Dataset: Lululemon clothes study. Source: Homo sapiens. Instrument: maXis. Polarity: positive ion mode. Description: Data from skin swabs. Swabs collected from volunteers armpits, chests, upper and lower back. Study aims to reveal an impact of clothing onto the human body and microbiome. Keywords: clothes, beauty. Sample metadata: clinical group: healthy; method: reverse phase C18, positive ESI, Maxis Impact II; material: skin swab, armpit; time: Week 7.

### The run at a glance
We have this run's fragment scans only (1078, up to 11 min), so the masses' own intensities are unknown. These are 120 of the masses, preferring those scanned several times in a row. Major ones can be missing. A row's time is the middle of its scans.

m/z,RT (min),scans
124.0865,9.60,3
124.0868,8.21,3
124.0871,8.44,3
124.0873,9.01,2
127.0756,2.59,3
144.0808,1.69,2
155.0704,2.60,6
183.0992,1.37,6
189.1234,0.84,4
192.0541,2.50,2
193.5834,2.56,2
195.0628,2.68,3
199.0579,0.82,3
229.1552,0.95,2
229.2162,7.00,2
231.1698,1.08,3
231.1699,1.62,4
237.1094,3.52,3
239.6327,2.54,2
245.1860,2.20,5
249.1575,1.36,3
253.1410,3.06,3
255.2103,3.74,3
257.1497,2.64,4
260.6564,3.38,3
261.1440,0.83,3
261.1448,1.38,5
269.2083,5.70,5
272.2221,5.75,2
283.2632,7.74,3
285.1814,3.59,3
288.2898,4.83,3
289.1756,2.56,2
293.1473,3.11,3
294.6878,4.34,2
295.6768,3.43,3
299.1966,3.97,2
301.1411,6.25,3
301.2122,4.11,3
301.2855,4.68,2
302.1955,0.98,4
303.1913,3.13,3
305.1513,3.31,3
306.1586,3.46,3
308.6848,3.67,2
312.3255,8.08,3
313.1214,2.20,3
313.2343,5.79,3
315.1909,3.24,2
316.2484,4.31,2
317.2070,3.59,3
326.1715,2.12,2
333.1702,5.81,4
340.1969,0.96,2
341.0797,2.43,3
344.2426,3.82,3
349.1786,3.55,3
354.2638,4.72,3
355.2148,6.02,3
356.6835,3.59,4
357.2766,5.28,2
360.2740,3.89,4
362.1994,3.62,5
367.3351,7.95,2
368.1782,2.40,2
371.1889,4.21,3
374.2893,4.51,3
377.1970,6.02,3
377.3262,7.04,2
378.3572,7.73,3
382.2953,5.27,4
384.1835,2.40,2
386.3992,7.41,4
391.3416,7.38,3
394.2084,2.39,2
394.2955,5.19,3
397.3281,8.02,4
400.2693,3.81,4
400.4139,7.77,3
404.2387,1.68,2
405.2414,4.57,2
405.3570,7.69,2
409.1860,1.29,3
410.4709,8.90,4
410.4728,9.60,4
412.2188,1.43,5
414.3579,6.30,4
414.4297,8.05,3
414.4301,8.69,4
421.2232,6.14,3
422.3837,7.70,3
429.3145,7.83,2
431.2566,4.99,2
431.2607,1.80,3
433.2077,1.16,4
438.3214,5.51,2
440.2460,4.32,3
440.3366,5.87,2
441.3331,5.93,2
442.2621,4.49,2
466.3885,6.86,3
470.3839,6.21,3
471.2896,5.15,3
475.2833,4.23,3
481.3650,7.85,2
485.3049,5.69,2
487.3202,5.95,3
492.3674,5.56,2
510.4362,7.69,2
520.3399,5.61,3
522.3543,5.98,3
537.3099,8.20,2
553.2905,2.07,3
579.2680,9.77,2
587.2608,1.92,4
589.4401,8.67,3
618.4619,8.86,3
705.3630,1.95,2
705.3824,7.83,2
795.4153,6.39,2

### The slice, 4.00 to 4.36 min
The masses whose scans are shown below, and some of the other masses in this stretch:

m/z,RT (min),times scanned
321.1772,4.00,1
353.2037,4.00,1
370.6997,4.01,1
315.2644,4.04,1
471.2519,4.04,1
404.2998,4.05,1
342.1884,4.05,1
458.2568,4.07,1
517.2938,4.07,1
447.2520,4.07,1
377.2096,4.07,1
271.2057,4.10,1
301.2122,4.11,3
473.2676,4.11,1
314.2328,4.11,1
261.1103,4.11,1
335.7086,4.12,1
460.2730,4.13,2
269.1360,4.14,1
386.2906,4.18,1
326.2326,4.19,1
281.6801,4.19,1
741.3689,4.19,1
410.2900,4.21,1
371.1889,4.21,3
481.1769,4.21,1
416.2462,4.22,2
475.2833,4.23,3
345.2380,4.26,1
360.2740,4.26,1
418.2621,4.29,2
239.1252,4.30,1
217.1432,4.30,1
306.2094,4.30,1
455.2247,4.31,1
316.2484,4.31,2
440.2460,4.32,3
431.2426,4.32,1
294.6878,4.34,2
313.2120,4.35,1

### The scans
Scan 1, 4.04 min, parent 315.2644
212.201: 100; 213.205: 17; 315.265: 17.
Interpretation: Best ion formula, uncertain: C17H35N2O3+.
Fragment ions:
- 212.201 C13H26NO+ (C4H9NO2 lost)
- 315.265 precursor
Possible structures (probability):
- 2-[3-(decanoylamino)propyl-dimethylazaniumyl]acetate, CCCCCCCCCC(=O)NCCC[N+](C)(C)CC(=O)[O-] as [M+H]+, p=15%
- carboxymethyl-[3-(decanoylamino)propyl]-dimethylazanium, CCCCCCCCCC(=O)NCCC[N+](C)(C)CC(=O)O as [M]+, p=4%
- none of these, p=81%

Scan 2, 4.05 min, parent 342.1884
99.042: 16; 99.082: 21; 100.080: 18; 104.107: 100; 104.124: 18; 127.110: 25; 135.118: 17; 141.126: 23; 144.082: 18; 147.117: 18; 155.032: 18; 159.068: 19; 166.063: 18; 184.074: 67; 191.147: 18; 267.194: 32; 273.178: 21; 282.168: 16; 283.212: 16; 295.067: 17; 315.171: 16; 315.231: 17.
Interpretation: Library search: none. No confident formula. Neutral losses: C2H4O2 to 282.168. Small ions: 135.118 C10H15+, 104.107 C5H14NO+. Commonly read as 104.107 (choline), though other structures fit.

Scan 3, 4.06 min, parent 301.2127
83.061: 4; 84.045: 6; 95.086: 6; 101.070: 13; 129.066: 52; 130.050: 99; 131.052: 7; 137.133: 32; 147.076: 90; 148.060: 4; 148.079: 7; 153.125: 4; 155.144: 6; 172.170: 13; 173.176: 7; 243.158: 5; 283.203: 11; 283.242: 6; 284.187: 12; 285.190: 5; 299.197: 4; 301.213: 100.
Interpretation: Ion C15H29N2O4+, likely [M+H]+ of C15H28N2O4; structure open.
Fragment ions:
- 84.045 C4H6NO+
- 95.086 C7H11+
- 101.070 C4H9N2O+
- 129.066 C5H9N2O2+ (C10H20O2 lost)
- 130.050 C5H8NO3+ (C10H21NO lost)
- 137.133 C10H17+ (C5H12N2O4 lost)
- 147.076 C5H11N2O3+ (C10H18O lost)
- 148.060 C5H10NO4+ (C10H19N lost)
- 155.144 C10H19O+ (C5H10N2O3 lost)
- 172.170 C10H22NO+ (C5H7NO3 lost)
- 243.158 C13H23O4+ (C2H6N2 lost)
- 283.203 C15H27N2O3+ (H2O lost)
- 284.187 C15H26NO4+ (NH3 lost)
- 301.213 precursor

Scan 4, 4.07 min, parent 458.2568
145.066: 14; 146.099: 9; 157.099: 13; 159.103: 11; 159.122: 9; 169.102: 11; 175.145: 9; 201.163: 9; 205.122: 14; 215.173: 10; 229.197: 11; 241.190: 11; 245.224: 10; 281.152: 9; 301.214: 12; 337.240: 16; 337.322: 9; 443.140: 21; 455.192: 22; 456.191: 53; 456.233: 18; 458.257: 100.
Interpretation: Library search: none. No confident formula.

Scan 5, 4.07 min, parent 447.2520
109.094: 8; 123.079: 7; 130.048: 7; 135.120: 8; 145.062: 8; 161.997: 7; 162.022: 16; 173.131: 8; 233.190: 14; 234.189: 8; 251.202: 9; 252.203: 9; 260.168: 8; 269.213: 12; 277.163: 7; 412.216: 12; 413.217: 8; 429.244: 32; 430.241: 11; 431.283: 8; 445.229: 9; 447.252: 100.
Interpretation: Ion C21H39N2O6S+, likely [M+H]+ of C21H38N2O6S; structure open. Likely class: Carboxylic acids and derivatives. A better scan would help confirm this.
Fragment ions:
- 123.079 C8H11O+
- 145.062 C5H9N2O3+
- 162.022 C5H8NO3S+
- 173.131 C13H17+
- 233.190 C16H25O+
- 234.189 C12H28NOS+
- 251.202 C16H27O2+ (C5H12N2O4S lost)
- 260.168 C13H26NO2S+ (C8H13NO4 lost)
- 269.213 C16H29O3+ (C5H10N2O3S lost)
- 277.163 C13H25O6+ (C8H14N2S lost)
- 412.216 C21H34NO5S+ (H2O + NH3 lost)
- 429.244 C21H37N2O5S+ (H2O lost)
- 447.252 precursor

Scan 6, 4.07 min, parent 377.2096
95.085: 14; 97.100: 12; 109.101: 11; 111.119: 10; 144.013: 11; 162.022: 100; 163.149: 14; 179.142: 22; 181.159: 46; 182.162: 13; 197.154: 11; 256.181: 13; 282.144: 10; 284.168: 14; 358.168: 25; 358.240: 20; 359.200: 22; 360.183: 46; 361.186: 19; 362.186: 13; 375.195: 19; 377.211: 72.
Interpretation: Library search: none. Ranked ion formulas (unconfirmed): C17H33N2O5S+ 0.63; C20H29N2O5+ 0.14. Top candidate: [M+H]+ of C17H32N2O5S. If C17H33N2O5S+: assigned ions: 360.183 C17H30NO5S+, 359.200 C17H31N2O4S+, 284.168 C15H26NO2S+, 197.154 C12H21O2+, 181.159 C12H21O+, 179.142 C12H19O+, 163.149 C12H19+, 162.022 C5H8NO3S+, 144.013 C5H6NO2S+, 109.101 C8H13+, 97.100 C7H13+, 95.085 C7H11+. Neutral losses: NH3 to 360.183, H2O to 359.200.

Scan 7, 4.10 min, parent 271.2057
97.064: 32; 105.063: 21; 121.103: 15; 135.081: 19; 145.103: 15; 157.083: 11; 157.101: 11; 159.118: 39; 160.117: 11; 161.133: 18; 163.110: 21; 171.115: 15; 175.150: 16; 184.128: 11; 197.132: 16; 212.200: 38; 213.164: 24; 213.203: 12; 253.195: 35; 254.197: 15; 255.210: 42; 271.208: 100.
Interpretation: Ion formula C19H27O+; adduct and structure open.

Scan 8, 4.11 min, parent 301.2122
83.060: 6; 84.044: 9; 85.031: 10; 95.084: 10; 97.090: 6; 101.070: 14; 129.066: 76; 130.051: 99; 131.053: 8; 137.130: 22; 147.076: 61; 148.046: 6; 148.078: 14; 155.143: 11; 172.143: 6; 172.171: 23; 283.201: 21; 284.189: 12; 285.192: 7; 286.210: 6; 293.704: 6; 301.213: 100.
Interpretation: Ion formula C15H29N2O4+; adduct and structure open. Likely class: Carboxylic acids and derivatives.
Fragment ions:
- 83.060 C4H7N2+
- 84.044 C4H6NO+
- 101.070 C4H9N2O+
- 129.066 C5H9N2O2+ (C10H20O2 lost)
- 130.051 C5H8NO3+ (C10H21NO lost)
- 147.076 C5H11N2O3+ (C10H18O lost)
- 155.143 C10H19O+ (C5H10N2O3 lost)
- 172.171 C10H22NO+ (C5H7NO3 lost)
- 283.201 C15H27N2O3+ (H2O lost)
- 284.189 C15H26NO4+ (NH3 lost)
- 301.213 precursor

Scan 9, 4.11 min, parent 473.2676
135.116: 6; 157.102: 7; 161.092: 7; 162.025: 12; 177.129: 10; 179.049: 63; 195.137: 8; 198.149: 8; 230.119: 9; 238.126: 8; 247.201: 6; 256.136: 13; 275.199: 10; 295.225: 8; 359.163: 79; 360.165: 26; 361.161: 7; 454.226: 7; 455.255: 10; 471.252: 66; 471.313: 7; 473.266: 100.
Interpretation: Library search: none. Ranked ion formulas (unconfirmed): C23H41N2O6S+ 0.22; C26H37N2O6+ 0.10. Neutral losses: H2O to 455.255.

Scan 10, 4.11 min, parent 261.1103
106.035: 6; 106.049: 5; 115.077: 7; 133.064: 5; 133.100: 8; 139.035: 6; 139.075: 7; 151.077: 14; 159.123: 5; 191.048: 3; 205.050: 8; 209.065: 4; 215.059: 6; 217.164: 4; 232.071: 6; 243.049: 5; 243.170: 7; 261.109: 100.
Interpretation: Ion C13H18NaO4+, likely [M+Na]+ of C13H18O4; structure open. This ion alone may not settle the call.
Fragment ions:
- 115.077 C6H11O2+ (C7H7NaO2 lost)
- 139.035 C5H8NaO3+ (C8H10O lost)
- 139.075 C8H11O2+ (C5H7NaO2 lost)
- 151.077 C9H11O2+ (C4H7NaO2 lost)
- 261.109 precursor

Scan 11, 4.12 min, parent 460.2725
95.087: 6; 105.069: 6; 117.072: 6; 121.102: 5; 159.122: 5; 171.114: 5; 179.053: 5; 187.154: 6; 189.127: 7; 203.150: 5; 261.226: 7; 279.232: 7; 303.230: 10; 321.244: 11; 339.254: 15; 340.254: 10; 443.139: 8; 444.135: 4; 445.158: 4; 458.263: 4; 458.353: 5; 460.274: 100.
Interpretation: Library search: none. No confident formula. Small ions: 121.102 C9H13+, 95.087 C7H11+.

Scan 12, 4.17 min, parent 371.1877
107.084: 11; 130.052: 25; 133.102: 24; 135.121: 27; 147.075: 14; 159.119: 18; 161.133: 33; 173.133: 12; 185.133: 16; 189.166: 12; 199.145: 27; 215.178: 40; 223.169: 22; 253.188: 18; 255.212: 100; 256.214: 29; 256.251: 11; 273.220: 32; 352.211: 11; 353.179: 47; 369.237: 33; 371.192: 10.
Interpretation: Ion formula C19H31O5S+; adduct and structure open.
Fragment ions:
- 107.084 C8H11+
- 133.102 C10H13+
- 161.133 C12H17+
- 173.133 C13H17+ (C6H14O5S lost)
- 185.133 C14H17+
- 215.178 C16H23+ (C3H8O5S lost)
- 223.169 C14H23O2+ (C5H8O3S lost)
- 255.212 C16H31S+ (C3O5 lost)
- 273.220 C19H29O+ (H2O4S lost)
- 353.179 C19H29O4S+ (H2O lost)
- 371.192 precursor

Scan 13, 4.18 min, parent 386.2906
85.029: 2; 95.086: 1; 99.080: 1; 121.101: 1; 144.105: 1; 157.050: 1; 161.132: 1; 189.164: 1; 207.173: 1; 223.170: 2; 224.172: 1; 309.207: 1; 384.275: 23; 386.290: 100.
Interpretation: Best ion formula, uncertain: C21H40NO5+.

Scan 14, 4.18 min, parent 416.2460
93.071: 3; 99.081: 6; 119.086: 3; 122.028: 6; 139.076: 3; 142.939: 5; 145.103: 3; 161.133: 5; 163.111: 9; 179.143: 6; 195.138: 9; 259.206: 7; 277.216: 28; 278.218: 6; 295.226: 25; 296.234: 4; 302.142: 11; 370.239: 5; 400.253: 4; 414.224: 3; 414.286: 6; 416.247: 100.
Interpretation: Ion C21H38NO5S+, likely [M+H]+ of C21H37NO5S; structure open. Likely class: Fatty Acyls.
Fragment ions:
- 93.071 C7H9+
- 99.081 C6H11O+
- 119.086 C9H11+
- 122.028 C3H8NO2S+
- 139.076 C8H11O2+
- 145.103 C11H13+
- 161.133 C12H17+
- 163.111 C11H15O+
- 179.143 C12H19O+
- 195.138 C12H19O2+
- 259.206 C18H27O+
- 277.216 C18H29O2+ (C3H9NO3S lost)
- 295.226 C18H31O3+ (C3H7NO2S lost)
- 302.142 C14H24NO4S+ (C7H14O lost)
- 370.239 C20H36NO3S+ (CH2O2 lost)
- 416.247 precursor

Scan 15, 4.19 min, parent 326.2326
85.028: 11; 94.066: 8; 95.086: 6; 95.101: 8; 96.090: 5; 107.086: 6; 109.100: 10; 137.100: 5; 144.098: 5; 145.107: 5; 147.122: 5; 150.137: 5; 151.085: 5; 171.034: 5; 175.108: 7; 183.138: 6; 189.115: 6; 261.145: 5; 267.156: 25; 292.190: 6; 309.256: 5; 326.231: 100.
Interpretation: Best ion formula, uncertain: C18H32NO4+.

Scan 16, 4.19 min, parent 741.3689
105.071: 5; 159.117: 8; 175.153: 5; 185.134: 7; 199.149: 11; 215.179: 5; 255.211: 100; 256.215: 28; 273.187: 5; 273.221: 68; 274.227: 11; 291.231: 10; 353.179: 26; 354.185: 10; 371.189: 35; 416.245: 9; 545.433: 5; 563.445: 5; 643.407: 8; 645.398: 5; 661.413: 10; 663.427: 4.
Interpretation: Best ion formula, uncertain: C38H61O10S2+. This ion alone may not settle the call.
Fragment ions:
- 105.071 C8H9+
- 159.117 C12H15+
- 175.153 C10H23S+
- 185.134 C14H17+
- 199.149 C15H19+
- 215.179 C16H23+
- 255.211 C19H27+
- 273.221 C19H29O+
- 291.231 C19H31O2+
- 545.433 C35H61O2S+ (C3O8S lost)
- 643.407 C38H59O6S+ (H2O4S lost)
- 661.413 C38H61O7S+ (SO3 lost)

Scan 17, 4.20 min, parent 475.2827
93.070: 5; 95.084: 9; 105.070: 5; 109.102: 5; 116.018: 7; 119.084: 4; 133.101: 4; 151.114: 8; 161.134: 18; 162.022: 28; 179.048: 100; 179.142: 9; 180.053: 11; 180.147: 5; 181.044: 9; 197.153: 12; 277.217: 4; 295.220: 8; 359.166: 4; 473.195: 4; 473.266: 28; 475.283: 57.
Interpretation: Ion C23H43N2O6S+, likely [M+H]+ of C23H42N2O6S; structure open.
Fragment ions:
- 93.070 C7H9+
- 95.084 C7H11+
- 105.070 C8H9+
- 109.102 C8H13+
- 116.018 C4H6NOS+
- 119.084 C9H11+
- 133.101 C10H13+
- 151.114 C10H15O+
- 161.134 C12H17+
- 162.022 C5H8NO3S+
- 179.142 C12H19O+
- 197.153 C12H21O2+
- 295.220 C17H31N2S+ (C6H12O6 lost)
- 359.166 C16H27N2O5S+ (C7H16O lost)
- 475.283 precursor

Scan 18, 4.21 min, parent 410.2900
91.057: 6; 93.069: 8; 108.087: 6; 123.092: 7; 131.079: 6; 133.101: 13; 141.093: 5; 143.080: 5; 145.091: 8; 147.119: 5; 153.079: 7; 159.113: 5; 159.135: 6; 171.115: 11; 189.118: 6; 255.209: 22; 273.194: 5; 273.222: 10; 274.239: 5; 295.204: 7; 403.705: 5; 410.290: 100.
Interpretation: Best ion formula, uncertain: C23H40NO5+.

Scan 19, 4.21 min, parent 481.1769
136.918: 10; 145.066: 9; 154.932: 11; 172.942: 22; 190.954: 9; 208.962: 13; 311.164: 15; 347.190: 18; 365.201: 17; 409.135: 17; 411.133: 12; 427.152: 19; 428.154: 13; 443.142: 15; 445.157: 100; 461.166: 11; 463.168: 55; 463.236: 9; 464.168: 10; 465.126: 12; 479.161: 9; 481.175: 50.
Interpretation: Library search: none. No confident formula. Neutral losses: H2O to 463.168, 2 H2O to 445.157.

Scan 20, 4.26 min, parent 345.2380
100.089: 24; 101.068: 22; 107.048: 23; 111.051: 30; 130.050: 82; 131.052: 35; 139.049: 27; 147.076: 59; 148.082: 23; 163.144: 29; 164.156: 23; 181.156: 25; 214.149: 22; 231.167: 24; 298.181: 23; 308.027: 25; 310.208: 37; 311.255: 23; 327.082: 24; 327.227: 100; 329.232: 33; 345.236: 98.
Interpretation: Best ion formula, uncertain: C17H33N2O5+.
Fragment ions:
- 107.048 C7H7O+
- 130.050 C5H8NO3+
- 139.049 C6H7N2O2+
- 147.076 C5H11N2O3+ (C12H22O2 lost)
- 163.144 C7H19N2O2+ (C10H14O3 lost)
- 327.227 C17H31N2O4+ (H2O lost)
- 345.236 precursor

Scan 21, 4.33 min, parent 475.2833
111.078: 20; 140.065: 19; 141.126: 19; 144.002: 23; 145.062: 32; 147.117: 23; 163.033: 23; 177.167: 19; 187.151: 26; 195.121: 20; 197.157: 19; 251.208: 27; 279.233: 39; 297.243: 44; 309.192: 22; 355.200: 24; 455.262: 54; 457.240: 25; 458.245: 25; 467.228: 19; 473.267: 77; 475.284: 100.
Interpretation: Ion C23H43N2O6S+, likely [M+H]+ of C23H42N2O6S; structure open. Likely class: Carboxylic acids and derivatives. A better scan would help confirm this.
Fragment ions:
- 141.126 C9H17O+
- 145.062 C5H9N2O3+
- 147.117 C11H15+
- 163.033 C8H7N2S+
- 187.151 C11H23S+
- 279.233 C18H31O2+ (C5H12N2O4S lost)
- 297.243 C18H33O3+ (C5H10N2O3S lost)
- 475.284 precursor

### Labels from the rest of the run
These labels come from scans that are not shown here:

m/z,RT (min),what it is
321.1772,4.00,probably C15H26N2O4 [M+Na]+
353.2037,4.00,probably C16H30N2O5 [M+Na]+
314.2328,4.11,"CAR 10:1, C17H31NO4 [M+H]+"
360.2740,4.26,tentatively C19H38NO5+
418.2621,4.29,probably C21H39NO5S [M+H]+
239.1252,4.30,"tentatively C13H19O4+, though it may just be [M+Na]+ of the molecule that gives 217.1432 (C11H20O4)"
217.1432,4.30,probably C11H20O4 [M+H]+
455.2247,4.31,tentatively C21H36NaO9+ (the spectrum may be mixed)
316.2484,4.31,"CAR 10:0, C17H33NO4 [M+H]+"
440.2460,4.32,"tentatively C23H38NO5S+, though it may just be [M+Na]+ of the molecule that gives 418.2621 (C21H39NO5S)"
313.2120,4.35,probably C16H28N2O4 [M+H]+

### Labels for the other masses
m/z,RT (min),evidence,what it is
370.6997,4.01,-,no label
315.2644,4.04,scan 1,tentatively C17H35N2O3+
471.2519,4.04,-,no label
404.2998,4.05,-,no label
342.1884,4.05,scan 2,no label
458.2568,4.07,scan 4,no label
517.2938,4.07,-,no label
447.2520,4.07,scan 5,probably C21H38N2O6S [M+H]+
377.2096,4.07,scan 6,no label
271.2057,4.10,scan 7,probably C19H27O+
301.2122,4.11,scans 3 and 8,probably C15H28N2O4 [M+H]+
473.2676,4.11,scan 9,no label
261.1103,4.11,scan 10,probably C13H18O4 [M+Na]+
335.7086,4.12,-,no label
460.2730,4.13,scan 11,no label
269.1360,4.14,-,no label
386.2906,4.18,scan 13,tentatively C21H40NO5+
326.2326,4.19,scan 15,tentatively C18H32NO4+
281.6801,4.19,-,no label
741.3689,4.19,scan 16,tentatively C38H61O10S2+
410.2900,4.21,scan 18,tentatively C23H40NO5+
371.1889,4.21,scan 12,C19H31O5S+
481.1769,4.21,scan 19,no label
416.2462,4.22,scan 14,probably C21H37NO5S [M+H]+
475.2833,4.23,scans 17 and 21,probably C23H42N2O6S [M+H]+
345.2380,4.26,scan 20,tentatively C17H33N2O5+
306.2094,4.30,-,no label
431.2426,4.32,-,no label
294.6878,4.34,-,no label